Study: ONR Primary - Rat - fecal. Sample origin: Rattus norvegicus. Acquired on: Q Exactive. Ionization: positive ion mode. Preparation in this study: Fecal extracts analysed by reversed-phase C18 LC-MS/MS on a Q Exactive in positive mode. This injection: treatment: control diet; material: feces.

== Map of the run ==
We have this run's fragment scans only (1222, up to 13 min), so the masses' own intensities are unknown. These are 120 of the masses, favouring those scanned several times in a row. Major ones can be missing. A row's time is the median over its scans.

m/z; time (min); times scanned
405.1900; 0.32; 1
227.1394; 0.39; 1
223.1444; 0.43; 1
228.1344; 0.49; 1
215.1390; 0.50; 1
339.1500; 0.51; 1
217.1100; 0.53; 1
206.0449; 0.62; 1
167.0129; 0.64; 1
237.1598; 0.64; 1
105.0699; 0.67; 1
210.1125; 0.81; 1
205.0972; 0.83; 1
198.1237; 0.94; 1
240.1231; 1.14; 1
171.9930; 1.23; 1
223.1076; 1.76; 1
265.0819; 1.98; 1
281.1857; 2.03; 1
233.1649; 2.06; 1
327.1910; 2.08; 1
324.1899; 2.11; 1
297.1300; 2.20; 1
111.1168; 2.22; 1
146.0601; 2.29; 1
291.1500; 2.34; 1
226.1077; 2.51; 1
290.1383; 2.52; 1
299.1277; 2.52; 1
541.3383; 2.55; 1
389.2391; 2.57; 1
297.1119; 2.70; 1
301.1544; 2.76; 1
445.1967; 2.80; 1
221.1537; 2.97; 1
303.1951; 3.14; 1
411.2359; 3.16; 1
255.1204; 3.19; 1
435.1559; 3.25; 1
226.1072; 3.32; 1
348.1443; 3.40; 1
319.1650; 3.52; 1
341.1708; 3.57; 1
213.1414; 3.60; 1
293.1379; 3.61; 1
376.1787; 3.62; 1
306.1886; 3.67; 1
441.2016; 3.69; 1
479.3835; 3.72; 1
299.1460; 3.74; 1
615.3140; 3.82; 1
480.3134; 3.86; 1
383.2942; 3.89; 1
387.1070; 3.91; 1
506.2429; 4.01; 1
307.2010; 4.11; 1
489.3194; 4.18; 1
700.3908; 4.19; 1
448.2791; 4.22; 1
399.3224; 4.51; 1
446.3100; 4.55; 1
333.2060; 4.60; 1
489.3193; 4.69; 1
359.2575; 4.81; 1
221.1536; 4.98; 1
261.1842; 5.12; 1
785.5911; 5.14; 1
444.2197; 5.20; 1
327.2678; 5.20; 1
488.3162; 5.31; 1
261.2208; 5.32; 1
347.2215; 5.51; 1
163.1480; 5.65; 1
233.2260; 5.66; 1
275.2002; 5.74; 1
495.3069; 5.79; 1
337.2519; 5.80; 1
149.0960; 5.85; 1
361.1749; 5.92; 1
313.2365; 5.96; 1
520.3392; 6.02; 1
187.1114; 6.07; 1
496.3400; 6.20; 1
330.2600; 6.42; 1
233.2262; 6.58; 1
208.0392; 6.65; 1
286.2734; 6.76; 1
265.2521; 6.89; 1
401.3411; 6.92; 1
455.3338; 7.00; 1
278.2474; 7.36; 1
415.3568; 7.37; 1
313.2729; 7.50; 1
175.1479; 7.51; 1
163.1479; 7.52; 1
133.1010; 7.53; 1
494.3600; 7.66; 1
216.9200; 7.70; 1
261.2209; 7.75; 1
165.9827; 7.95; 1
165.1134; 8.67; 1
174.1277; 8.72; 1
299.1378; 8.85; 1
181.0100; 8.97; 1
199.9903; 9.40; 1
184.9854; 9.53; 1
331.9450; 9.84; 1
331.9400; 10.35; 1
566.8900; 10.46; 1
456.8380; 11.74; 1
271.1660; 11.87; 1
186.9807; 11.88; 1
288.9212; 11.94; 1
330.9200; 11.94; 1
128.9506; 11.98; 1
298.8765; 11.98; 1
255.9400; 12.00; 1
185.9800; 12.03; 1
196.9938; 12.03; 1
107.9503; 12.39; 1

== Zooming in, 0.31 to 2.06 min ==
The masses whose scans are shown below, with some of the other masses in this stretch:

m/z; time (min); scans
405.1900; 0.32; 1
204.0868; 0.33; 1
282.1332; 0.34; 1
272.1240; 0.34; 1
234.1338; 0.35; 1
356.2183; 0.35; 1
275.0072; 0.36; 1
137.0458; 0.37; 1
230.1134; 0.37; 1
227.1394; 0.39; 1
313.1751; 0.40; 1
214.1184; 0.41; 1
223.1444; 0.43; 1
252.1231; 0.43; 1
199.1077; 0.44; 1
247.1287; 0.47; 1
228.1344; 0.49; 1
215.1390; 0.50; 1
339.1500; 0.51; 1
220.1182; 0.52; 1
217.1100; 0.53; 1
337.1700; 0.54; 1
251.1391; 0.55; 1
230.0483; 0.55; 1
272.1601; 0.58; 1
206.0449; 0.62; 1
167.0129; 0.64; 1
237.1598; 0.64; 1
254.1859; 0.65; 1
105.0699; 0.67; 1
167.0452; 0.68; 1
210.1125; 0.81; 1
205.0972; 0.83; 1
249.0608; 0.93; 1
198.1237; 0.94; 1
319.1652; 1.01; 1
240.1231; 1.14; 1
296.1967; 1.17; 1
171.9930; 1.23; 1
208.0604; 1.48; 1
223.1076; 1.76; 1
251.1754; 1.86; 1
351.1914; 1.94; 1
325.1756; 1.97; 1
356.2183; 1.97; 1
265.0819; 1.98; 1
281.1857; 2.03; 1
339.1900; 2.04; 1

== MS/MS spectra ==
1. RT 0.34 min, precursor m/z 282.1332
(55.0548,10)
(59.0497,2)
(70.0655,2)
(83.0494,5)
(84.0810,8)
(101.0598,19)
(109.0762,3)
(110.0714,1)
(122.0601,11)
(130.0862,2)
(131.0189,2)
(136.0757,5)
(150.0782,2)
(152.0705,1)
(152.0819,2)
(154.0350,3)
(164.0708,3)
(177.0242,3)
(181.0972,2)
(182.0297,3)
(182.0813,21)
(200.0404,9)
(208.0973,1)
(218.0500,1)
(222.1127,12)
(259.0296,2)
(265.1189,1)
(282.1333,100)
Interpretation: Losses from the precursor: C2H4O2 to 222.1127, C6H10O4 to 136.0757. Tentative composition C14H20NO5+. A better scan would help confirm this. Confidence 0.72.

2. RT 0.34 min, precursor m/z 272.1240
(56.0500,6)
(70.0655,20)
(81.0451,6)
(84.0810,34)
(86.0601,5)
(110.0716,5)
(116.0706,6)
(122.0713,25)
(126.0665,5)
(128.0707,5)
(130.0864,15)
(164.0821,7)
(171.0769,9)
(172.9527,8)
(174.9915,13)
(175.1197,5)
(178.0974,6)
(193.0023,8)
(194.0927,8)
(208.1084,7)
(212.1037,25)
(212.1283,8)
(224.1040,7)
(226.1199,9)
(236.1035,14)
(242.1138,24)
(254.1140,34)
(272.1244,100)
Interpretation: Ion formula C11H18N3O5+; adduct and structure open. Confidence 0.98.

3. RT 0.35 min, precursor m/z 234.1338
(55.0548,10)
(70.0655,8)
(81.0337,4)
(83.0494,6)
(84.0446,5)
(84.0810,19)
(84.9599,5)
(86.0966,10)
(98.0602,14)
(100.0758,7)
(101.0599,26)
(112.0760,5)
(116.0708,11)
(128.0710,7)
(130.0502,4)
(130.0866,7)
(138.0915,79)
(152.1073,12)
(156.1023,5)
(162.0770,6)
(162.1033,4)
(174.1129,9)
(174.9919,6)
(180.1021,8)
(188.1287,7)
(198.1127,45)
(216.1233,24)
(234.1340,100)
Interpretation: Likely formula C10H19NO5 ([M+H]+, ion C10H20NO5+). Confidence 0.98.

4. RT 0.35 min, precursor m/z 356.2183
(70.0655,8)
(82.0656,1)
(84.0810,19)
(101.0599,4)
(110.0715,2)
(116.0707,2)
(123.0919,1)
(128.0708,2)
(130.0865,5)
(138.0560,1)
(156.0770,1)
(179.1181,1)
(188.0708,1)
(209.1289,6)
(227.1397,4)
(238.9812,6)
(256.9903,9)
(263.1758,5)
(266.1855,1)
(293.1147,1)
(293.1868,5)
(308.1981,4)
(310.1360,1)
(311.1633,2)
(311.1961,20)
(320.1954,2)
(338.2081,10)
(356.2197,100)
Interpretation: Losses from the precursor: H2O to 338.2081, CH3NO to 311.1961. Likely formula C17H29N3O5 ([M+H]+, ion C17H30N3O5+). Confidence 0.75. Class: Carboxylic acids and derivatives.
Possible structures for C17H29N3O5 [M+H]+ (probability): 15% NC(CCCCN=C1CNCC(CC=CCC(=O)O)C1CO)C(=O)O (in silico); 85% not listed

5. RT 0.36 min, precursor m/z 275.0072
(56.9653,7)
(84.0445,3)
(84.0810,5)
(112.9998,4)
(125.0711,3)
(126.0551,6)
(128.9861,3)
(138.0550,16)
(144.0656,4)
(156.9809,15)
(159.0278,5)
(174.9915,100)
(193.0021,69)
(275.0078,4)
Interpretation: Reads as metal adduct ion. A better scan would help confirm this. Confidence 0.87.

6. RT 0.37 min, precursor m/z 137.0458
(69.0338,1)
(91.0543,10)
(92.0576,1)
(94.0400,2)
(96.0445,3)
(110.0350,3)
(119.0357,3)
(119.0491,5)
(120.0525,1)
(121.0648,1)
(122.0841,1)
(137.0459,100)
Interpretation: Losses from the precursor: H2O to 119.0357, HCN to 110.0350, HNCO to 94.0400. Ion formula C5H5N4O+; adduct and structure open.

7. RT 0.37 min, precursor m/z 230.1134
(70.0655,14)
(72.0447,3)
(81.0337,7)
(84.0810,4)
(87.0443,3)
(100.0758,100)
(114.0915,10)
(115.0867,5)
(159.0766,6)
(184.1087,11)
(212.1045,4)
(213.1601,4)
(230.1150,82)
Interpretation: Ion formula C9H16N3O4+; adduct and structure open. Confidence 0.92.

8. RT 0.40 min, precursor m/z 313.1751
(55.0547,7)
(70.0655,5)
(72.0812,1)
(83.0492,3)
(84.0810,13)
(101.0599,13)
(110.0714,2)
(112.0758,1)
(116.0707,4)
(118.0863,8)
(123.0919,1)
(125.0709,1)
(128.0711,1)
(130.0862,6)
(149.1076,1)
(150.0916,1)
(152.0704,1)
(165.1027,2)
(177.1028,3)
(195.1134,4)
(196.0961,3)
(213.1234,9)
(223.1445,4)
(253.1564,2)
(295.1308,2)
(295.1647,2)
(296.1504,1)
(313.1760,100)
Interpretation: Tentative composition C15H25N2O5+. Confidence 0.50.

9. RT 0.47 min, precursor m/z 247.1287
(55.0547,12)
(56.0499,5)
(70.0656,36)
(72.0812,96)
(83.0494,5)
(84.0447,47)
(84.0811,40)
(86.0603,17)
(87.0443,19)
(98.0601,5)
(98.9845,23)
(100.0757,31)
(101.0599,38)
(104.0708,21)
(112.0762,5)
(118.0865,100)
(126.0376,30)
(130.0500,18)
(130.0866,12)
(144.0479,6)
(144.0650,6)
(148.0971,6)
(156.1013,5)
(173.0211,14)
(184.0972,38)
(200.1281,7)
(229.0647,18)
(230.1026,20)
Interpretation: Likely formula C10H18N2O5 ([M+H]+, ion C10H19N2O5+). Confidence 0.97. Class: Carboxylic acids and derivatives.
Possible structures for C10H18N2O5 [M+H]+ (probability): 24% gamma-glutamylvaline, CC(C)C(NC(=O)CCC(N)C(=O)O)C(=O)O; 4% 2-(5-aminopentanoylamino)pentanedioic acid, NCCCCC(=O)NC(CCC(=O)O)C(=O)O; 3% 2-amino-5-[[(1S)-1-carboxybutyl]amino]-5-oxopentanoic acid, CCCC(NC(=O)CCC(N)C(=O)O)C(=O)O; 69% not listed

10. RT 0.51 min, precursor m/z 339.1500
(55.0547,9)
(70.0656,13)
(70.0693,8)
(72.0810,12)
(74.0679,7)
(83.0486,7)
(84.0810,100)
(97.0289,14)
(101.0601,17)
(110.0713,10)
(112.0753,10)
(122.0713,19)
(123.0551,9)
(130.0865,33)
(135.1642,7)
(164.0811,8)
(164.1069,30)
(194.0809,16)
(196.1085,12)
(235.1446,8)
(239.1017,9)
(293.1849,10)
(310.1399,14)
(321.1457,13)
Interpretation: Small ions: 130.0865 C6H12NO2+, 122.0713 C6H8N3+, 101.0601 C5H9O2+, 97.0289 C5H5O2+, 84.0810 C5H10N+. Possible markers: 84.0810 (lysine or pipecolate immonium). No formula scored well. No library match.

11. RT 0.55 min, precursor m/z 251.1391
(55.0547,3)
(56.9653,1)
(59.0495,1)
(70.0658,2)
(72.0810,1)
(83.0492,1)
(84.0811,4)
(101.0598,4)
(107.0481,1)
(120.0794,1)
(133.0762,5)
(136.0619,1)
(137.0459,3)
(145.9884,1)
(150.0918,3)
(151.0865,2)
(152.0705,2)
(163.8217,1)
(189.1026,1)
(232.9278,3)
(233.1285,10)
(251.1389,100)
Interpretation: Ion formula C13H19N2O3+; adduct and structure open. Confidence 0.99.

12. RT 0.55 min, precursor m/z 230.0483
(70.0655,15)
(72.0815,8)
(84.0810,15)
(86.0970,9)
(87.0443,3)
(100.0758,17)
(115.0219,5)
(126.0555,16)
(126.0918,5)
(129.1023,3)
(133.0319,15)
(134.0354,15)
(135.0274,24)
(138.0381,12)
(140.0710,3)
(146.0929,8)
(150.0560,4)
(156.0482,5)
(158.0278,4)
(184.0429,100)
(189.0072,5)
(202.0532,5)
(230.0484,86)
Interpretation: Tentative composition C9H12NO4S+. Confidence 0.77.

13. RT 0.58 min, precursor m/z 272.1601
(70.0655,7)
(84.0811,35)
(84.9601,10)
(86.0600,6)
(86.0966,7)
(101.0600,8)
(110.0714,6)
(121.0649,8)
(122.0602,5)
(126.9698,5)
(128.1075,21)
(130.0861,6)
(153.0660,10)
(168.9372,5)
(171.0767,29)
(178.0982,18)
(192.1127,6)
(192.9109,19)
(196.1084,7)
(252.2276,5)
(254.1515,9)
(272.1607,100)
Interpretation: Tentative composition C12H22N3O4+. This ion alone may not settle the call. Confidence 0.87.

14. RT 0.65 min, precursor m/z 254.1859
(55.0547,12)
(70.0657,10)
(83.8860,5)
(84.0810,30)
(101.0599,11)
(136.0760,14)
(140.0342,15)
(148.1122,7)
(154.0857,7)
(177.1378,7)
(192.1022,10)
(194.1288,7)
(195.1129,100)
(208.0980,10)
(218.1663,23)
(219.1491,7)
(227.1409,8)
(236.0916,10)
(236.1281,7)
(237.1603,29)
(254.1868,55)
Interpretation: Tentative composition C13H24N3O2+. Confidence 0.86.

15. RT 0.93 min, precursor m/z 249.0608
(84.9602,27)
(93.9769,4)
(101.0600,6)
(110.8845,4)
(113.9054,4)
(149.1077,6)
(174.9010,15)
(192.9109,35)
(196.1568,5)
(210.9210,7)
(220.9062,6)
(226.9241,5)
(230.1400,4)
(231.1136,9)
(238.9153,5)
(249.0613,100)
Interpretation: Small ions: 101.0600 C5H9O2+. No formula scored well. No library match.

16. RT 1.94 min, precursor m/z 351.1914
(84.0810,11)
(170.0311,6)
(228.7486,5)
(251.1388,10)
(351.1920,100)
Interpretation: Likely formula C18H26N2O5 ([M+H]+, ion C18H27N2O5+). Confidence 0.83.
Possible structures for C18H26N2O5 [M+H]+ (probability): 27% COC(=O)c1ccc(OCC2CCCN2C(=O)OC(C)(C)C)c(N)c1; 73% not listed

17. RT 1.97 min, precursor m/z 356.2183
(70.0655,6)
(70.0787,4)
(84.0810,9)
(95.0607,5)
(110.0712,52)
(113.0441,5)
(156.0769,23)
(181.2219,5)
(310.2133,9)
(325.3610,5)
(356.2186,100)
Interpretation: Likely formula C17H29N3O5 ([M+H]+, ion C17H30N3O5+). Confidence 0.84. Class: Carboxylic acids and derivatives.

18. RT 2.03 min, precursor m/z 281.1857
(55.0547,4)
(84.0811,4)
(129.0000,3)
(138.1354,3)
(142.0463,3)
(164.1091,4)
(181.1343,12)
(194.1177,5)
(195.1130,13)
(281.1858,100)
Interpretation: Ion formula C15H25N2O3+; adduct and structure open. Confidence 0.99.

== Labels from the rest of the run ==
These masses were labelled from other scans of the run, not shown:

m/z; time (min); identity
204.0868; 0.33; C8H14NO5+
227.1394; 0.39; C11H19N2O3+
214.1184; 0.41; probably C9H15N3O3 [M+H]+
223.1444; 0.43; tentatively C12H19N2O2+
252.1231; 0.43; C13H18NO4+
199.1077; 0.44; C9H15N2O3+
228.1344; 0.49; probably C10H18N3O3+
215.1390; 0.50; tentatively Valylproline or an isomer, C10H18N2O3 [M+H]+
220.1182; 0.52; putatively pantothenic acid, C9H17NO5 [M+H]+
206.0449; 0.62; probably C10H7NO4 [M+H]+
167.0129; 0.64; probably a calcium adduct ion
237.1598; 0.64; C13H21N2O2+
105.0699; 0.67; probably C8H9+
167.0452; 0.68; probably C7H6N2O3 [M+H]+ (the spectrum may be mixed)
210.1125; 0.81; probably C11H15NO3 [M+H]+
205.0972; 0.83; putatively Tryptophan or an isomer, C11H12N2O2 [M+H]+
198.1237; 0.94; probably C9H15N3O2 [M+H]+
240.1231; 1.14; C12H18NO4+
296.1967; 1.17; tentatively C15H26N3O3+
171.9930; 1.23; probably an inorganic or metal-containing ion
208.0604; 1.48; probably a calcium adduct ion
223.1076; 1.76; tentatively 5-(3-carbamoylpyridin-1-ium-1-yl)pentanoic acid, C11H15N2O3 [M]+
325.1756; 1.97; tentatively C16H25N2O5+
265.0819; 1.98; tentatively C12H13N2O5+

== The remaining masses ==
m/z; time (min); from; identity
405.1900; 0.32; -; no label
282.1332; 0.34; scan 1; tentatively C14H20NO5+
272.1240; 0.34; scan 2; C11H18N3O5+
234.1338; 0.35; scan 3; probably C10H19NO5 [M+H]+
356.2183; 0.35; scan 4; probably C17H29N3O5 [M+H]+
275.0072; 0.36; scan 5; probably a metal adduct ion
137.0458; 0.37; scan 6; probably C5H5N4O+
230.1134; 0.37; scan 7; C9H16N3O4+
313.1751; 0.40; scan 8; tentatively C15H25N2O5+
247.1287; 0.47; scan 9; probably C10H18N2O5 [M+H]+
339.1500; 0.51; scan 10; no label
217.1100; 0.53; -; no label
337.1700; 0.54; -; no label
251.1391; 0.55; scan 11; C13H19N2O3+
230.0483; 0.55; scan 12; tentatively C9H12NO4S+
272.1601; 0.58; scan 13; tentatively C12H22N3O4+
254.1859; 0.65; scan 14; tentatively C13H24N3O2+
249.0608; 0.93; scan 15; no label
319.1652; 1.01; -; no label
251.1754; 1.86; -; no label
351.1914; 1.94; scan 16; probably C18H26N2O5 [M+H]+
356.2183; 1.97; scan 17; probably C17H29N3O5 [M+H]+
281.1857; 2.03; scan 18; C15H25N2O3+
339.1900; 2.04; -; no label